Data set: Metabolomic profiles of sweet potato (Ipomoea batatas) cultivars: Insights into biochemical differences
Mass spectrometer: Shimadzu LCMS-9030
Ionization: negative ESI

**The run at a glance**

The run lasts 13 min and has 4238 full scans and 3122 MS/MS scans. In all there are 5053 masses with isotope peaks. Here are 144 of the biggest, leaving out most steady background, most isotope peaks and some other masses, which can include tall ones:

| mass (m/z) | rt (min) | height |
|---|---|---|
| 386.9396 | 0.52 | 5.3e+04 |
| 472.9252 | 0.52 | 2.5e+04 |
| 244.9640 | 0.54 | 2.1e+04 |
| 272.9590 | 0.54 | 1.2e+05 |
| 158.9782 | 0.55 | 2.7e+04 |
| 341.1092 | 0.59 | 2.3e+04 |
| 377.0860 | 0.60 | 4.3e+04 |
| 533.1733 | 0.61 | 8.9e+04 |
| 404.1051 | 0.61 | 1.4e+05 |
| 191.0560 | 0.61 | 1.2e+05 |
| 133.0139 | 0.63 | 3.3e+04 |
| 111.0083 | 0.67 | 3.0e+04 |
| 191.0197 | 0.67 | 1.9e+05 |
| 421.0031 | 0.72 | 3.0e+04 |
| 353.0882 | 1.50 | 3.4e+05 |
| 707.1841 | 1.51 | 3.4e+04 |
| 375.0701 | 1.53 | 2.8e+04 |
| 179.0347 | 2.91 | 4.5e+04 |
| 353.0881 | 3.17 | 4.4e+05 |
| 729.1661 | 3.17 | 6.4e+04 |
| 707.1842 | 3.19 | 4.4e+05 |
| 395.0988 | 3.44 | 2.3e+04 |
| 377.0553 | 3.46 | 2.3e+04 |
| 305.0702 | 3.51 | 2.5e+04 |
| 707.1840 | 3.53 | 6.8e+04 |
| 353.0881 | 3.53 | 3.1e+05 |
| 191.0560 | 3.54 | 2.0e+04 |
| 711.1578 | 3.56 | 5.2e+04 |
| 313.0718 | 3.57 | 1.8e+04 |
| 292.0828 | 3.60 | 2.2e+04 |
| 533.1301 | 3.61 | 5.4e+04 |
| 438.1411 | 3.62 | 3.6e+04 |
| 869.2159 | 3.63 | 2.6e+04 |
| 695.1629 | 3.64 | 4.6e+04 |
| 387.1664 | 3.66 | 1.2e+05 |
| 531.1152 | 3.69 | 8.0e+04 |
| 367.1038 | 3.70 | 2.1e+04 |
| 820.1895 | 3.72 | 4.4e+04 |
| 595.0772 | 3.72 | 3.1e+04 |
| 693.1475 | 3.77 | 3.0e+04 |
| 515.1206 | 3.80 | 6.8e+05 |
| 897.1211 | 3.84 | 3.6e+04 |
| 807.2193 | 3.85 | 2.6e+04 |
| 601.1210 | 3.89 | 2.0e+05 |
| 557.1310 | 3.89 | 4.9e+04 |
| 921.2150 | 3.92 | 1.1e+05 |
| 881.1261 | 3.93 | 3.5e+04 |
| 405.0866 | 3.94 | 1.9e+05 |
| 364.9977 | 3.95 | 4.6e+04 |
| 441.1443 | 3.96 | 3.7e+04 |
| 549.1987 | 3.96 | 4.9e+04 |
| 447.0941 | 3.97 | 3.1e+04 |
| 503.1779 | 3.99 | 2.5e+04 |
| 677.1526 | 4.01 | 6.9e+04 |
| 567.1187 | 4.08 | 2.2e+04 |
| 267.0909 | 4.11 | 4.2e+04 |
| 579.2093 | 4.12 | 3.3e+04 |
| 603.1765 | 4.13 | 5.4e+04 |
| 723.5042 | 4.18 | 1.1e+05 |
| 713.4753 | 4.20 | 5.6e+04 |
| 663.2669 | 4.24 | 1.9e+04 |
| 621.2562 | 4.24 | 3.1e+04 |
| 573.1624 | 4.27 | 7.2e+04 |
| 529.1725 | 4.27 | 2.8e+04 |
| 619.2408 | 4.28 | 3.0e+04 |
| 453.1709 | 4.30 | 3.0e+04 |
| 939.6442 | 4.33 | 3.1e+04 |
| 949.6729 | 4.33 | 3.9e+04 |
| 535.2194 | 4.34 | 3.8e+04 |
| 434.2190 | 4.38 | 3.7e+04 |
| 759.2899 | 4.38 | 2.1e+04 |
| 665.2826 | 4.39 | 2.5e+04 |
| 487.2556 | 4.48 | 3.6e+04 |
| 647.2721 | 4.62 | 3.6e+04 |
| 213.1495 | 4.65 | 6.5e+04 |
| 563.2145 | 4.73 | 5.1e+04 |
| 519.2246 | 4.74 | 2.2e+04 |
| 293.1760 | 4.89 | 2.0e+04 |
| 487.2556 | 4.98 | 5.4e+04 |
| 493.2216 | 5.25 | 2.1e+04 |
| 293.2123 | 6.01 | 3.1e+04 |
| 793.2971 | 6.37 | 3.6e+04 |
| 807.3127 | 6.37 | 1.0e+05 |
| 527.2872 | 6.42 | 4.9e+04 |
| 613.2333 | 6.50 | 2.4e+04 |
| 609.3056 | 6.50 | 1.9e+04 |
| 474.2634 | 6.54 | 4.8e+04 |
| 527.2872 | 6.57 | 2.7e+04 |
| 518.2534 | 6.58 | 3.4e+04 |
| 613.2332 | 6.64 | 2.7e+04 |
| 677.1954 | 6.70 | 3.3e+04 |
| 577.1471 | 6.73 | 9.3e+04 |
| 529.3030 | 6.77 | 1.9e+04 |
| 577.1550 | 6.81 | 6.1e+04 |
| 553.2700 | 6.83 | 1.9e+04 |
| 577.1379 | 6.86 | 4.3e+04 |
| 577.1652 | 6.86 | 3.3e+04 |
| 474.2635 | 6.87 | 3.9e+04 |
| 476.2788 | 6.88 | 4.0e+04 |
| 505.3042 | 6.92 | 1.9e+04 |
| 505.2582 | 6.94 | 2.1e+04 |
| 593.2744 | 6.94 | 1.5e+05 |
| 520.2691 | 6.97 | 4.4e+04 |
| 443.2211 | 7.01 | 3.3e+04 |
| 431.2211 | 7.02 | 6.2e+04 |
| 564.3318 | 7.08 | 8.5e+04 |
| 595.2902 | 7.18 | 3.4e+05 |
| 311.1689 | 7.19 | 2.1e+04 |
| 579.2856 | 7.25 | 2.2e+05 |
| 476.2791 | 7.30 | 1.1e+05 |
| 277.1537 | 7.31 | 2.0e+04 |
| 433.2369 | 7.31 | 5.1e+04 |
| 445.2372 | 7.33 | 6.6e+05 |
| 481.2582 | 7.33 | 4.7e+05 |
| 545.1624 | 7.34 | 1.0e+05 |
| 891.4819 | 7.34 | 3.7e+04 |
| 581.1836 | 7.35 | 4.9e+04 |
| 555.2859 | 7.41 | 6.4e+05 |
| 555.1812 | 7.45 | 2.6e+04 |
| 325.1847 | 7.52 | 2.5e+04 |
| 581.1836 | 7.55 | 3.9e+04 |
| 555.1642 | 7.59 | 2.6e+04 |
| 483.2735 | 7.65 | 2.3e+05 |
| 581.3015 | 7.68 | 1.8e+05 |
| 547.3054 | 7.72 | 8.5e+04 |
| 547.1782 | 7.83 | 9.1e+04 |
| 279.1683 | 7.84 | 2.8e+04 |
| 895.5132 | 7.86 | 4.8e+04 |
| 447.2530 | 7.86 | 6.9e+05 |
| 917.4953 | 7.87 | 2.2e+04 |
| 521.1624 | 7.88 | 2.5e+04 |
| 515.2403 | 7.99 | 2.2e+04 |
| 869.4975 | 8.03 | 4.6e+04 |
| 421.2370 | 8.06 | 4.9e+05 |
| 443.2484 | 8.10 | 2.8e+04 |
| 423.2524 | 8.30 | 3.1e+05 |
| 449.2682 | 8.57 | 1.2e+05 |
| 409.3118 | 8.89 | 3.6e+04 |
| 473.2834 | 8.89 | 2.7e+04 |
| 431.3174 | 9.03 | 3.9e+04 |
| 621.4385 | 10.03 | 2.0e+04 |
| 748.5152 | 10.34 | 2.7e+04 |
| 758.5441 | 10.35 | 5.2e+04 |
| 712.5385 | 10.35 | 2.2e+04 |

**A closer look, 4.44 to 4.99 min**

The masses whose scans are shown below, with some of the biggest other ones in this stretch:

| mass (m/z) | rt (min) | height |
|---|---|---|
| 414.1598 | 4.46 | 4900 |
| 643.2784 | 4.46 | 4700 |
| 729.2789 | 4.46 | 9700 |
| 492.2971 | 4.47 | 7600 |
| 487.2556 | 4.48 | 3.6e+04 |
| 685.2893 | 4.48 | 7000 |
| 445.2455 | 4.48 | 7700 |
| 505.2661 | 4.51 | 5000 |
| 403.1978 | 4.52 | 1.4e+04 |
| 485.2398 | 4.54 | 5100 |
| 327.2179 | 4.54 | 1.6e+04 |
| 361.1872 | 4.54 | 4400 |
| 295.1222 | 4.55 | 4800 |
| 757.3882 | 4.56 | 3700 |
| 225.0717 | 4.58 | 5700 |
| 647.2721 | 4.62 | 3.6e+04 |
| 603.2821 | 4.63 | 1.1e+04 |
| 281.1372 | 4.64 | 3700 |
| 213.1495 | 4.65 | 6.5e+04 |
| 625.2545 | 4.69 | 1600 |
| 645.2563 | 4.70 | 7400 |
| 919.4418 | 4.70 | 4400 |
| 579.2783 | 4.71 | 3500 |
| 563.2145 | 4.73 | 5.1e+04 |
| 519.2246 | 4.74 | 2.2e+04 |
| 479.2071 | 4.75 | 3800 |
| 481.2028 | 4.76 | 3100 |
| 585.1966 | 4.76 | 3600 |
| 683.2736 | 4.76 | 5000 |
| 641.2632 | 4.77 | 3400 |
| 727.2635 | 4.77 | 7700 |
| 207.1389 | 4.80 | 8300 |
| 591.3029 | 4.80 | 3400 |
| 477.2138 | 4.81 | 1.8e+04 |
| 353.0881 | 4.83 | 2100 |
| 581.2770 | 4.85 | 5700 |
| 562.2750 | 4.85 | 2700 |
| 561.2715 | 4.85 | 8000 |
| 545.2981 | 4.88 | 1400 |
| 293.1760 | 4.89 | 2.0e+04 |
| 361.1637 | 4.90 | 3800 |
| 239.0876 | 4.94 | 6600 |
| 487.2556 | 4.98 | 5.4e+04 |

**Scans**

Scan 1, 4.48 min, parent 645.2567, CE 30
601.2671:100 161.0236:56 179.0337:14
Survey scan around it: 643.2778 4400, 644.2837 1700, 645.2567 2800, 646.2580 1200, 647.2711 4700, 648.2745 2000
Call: Tentative composition C33H41O13-. (p = 0.67).
Fragment ions:
- 601.2671 C32H41O11- loss of CO2
- 179.0337 C9H7O4-
- 161.0236 C9H5O3-

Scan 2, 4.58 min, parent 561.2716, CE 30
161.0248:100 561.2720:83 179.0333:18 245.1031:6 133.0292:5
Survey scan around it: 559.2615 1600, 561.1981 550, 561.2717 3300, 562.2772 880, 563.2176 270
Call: C30H41O10-; most likely C30H42O10 as [M-H]-. No structure assigned. (p = 0.92). Likely class: Prenol lipids.
Fragment ions:
- 561.2720 precursor
- 245.1031 C11H17O6-
- 161.0248 C9H5O3-
- 133.0292 C8H5O2-

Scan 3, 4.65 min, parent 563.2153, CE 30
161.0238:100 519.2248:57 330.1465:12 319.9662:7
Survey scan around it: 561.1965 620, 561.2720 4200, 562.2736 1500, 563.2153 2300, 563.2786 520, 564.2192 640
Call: Composition C28H35O12-; not identified further. (p = 0.91).
Fragment ions:
- 519.2248 C27H35O10- loss of CO2
- 330.1465 C19H22O5-•
- 161.0238 C9H5O3-

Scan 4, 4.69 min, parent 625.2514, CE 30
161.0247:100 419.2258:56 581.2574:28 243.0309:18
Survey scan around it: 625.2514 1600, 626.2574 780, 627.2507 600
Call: Tentative composition C30H41O14-. (p = 0.53).
Fragment ions:
- 581.2574 C29H41O12- loss of CO2
- 419.2258 C20H35O9-
- 243.0309 C13H7O5-
- 161.0247 C9H5O3-

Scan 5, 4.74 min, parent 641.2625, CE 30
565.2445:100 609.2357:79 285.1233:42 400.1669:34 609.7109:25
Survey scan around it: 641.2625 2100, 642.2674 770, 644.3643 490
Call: C35H37N4O8-; most likely C35H38N4O8 as [M-H]-. No structure assigned. (p = 0.99). Likely class: Tetrapyrroles and derivatives.
Fragment ions:
- 609.2357 C34H33N4O7- loss of CH4O
- 565.2445 C33H33N4O5- loss of C2H4O3
- 400.1669 C24H22N3O3-
- 285.1233 C16H17N2O3-

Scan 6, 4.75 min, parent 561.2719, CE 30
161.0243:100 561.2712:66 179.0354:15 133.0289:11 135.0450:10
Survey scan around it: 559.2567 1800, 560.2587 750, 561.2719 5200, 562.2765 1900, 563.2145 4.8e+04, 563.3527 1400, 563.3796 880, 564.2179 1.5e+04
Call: C30H41O10-; most likely C30H42O10 as [M-H]-. No structure assigned. (p = 0.92). Likely class: Prenol lipids.
Fragment ions:
- 561.2712 precursor
- 179.0354 C9H7O4-
- 161.0243 C9H5O3-
- 135.0450 C8H7O2-
- 133.0289 C8H5O2-

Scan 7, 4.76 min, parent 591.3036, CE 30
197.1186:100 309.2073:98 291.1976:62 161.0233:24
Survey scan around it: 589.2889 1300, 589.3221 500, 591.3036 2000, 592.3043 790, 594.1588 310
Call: Tentative composition C28H47O13-. (p = 0.83).
Fragment ions:
- 309.2073 C18H29O4-
- 291.1976 C18H27O3-
- 197.1186 C11H17O3-
- 161.0233 C9H5O3-

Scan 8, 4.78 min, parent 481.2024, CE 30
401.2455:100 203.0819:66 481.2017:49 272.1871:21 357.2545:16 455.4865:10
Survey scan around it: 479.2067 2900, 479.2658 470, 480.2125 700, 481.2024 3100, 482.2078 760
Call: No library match. Tentative formulas, best first: C23H33N2O7S- 0.17. Precursor loses SO3 to 401.2455.

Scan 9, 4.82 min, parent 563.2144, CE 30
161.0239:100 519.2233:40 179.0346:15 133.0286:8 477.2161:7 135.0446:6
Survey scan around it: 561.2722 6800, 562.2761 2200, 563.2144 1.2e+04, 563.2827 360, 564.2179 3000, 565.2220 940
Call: C28H35O12-; most likely C28H36O12 as [M-H]-. No structure assigned. (p = 0.99).
Fragment ions:
- 519.2233 C27H35O10- loss of CO2
- 179.0346 C9H7O4-
- 161.0239 C9H5O3-
- 135.0446 C8H7O2-
- 133.0286 C8H5O2-

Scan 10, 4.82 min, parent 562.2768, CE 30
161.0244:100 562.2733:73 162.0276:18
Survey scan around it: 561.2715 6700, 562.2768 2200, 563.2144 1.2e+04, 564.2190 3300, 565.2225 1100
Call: C30H41O10-; most likely C30H42O10 as [M-H]-. No structure assigned. What was isolated is the M+1 isotope of that ion. (p = 0.82)

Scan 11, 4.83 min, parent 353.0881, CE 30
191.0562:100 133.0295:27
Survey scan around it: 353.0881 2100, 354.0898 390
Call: [M-H]- of C16H18O9; probably Chlorogenic Acid, O=C(C=Cc1ccc(O)c(O)c1)OC1CC(O)(C(=O)O)CC(O)C1O or a near isomer. (p = 0.81).
Fragment ions:
- 191.0562 C7H11O6-
- 133.0295 C8H5O2-
Possible structures for C16H18O9 [M-H]- (probability):
- Chlorogenic Acid, O=C(C=Cc1ccc(O)c(O)c1)OC1CC(O)(C(=O)O)CC(O)C1O (11%)
- 1-Caffeoylquinic acid, O=C(C=Cc1ccc(O)c(O)c1)OC1(C(=O)O)CC(O)C(O)C(O)C1 (3%)
- not listed (86%)

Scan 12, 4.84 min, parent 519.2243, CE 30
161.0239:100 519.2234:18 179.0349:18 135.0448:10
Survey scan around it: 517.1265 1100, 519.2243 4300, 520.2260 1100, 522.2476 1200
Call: Elutes with scan 9, whose fragments include this mass, so it may be a piece broken off in the ion source. From this scan alone: Tentative composition C27H35O10-. (p = 0.73).
Fragment ions:
- 519.2234 precursor
- 179.0349 C9H7O4-
- 161.0239 C9H5O3-
- 135.0448 C8H7O2-

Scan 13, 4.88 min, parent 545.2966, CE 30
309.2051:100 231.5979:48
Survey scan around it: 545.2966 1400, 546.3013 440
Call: Tentative composition C27H45O11-. This ion alone may not settle the call. (p = 0.63).
Fragment ions:
- 309.2051 C18H29O4-

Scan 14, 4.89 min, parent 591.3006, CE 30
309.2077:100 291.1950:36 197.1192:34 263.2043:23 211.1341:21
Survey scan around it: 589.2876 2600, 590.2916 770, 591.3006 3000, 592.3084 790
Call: Tentative composition C28H47O13-. (p = 0.83).
Fragment ions:
- 309.2077 C18H29O4-
- 291.1950 C18H27O3-
- 211.1341 C12H19O3-
- 197.1192 C11H17O3-

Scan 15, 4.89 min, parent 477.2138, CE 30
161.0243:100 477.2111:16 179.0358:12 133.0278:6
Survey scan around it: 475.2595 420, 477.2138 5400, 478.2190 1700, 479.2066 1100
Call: C25H33O9-; most likely C25H34O9 as [M-H]-. No structure assigned. (p = 0.99).
Fragment ions:
- 477.2111 precursor
- 179.0358 C9H7O4-
- 161.0243 C9H5O3-

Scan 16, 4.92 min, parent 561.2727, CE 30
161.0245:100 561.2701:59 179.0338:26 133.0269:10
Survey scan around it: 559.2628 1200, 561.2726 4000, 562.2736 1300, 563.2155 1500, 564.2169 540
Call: C30H41O10-; most likely C30H42O10 as [M-H]-. No structure assigned. (p = 0.92). Likely class: Prenol lipids.
Fragment ions:
- 561.2701 precursor
- 179.0338 C9H7O4-
- 161.0245 C9H5O3-

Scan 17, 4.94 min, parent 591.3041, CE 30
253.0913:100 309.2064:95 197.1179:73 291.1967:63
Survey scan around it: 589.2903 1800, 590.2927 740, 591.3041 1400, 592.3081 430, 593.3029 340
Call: Tentative composition C28H47O13-. (p = 0.83).
Fragment ions:
- 309.2064 C18H29O4-
- 291.1967 C18H27O3-
- 253.0913 C9H17O8-
- 197.1179 C11H17O3-

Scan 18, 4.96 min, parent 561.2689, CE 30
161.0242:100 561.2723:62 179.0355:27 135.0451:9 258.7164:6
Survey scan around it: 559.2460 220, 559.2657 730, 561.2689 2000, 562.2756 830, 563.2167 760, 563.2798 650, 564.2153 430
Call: C30H41O10-; most likely C30H42O10 as [M-H]-. No structure assigned. (p = 0.92). Likely class: Prenol lipids.
Fragment ions:
- 561.2723 precursor
- 179.0355 C9H7O4-
- 161.0242 C9H5O3-
- 135.0451 C8H7O2-

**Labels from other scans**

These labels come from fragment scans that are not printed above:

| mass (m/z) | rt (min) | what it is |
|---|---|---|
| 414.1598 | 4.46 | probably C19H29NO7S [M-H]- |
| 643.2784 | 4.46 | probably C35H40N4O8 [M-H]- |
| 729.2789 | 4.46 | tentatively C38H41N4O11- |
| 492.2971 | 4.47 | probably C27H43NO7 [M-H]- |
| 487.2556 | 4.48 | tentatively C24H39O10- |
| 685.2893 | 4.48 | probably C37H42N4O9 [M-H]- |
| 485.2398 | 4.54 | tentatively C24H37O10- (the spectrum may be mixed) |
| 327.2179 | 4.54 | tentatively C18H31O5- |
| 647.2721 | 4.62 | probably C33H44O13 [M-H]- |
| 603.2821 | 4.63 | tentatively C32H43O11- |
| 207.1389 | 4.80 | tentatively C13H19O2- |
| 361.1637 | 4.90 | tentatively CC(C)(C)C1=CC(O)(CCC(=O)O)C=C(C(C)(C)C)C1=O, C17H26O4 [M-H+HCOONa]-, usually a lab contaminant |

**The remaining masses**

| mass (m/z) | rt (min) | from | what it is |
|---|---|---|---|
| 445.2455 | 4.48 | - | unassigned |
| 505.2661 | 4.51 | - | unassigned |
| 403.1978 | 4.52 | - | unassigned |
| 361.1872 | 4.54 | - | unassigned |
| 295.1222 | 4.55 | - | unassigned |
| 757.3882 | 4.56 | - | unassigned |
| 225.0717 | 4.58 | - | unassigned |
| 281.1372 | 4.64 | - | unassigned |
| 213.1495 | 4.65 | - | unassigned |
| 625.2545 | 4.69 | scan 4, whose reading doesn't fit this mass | unassigned |
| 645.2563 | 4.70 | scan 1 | tentatively C33H41O13- |
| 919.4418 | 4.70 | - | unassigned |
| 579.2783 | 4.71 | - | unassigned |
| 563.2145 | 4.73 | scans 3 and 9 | probably C28H36O12 [M-H]- |
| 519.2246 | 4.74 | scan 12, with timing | C27H35O10-, probably an in-source fragment of the molecule that gives 563.2145 (C28H36O12) |
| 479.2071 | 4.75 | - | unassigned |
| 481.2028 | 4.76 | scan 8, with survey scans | probably an isotope peak of 479.2071 |
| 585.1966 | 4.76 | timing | probably [M+Na-2H]- of the molecule that gives 563.2145 (C28H36O12) |
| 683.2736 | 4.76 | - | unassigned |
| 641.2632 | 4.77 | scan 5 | probably C35H38N4O8 [M-H]- |
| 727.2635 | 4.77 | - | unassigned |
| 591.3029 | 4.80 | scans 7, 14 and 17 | tentatively C28H47O13- |
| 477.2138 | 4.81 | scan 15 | probably C25H34O9 [M-H]- |
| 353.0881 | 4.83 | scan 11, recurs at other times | likely Chlorogenic Acid or an isomer, C16H18O9 [M-H]- (perhaps background, or a peak's tail) |
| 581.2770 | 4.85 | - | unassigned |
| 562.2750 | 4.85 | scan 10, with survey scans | probably an isotope peak of 561.2715 |
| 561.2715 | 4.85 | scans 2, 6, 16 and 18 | probably C30H42O10 [M-H]- |
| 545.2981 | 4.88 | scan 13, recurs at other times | tentatively C27H45O11- (perhaps background, or a peak's tail) |
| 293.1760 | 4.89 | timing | probably [M-H]- of the molecule that gives 361.1637 (tentatively CC(C)(C)C1=CC(O)(CCC(=O)O)C=C(C(C)(C)C)C1=O), usually a lab contaminant |
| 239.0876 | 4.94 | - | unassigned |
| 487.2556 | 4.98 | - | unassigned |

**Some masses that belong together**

- At 4.73 min, 3 masses probably come from one molecule, C28H36O12: 563.2145 [M-H]-, 585.1966 [M+Na-2H]- and 519.2246 fragment.
- At 4.90 min, 2 masses probably come from one molecule, tentatively CC(C)(C)C1=CC(O)(CCC(=O)O)C=C(C(C)(C)C)C1=O (C17H26O4), usually a lab contaminant: 361.1637 [M-H+HCOONa]- and 293.1760 [M-H]-.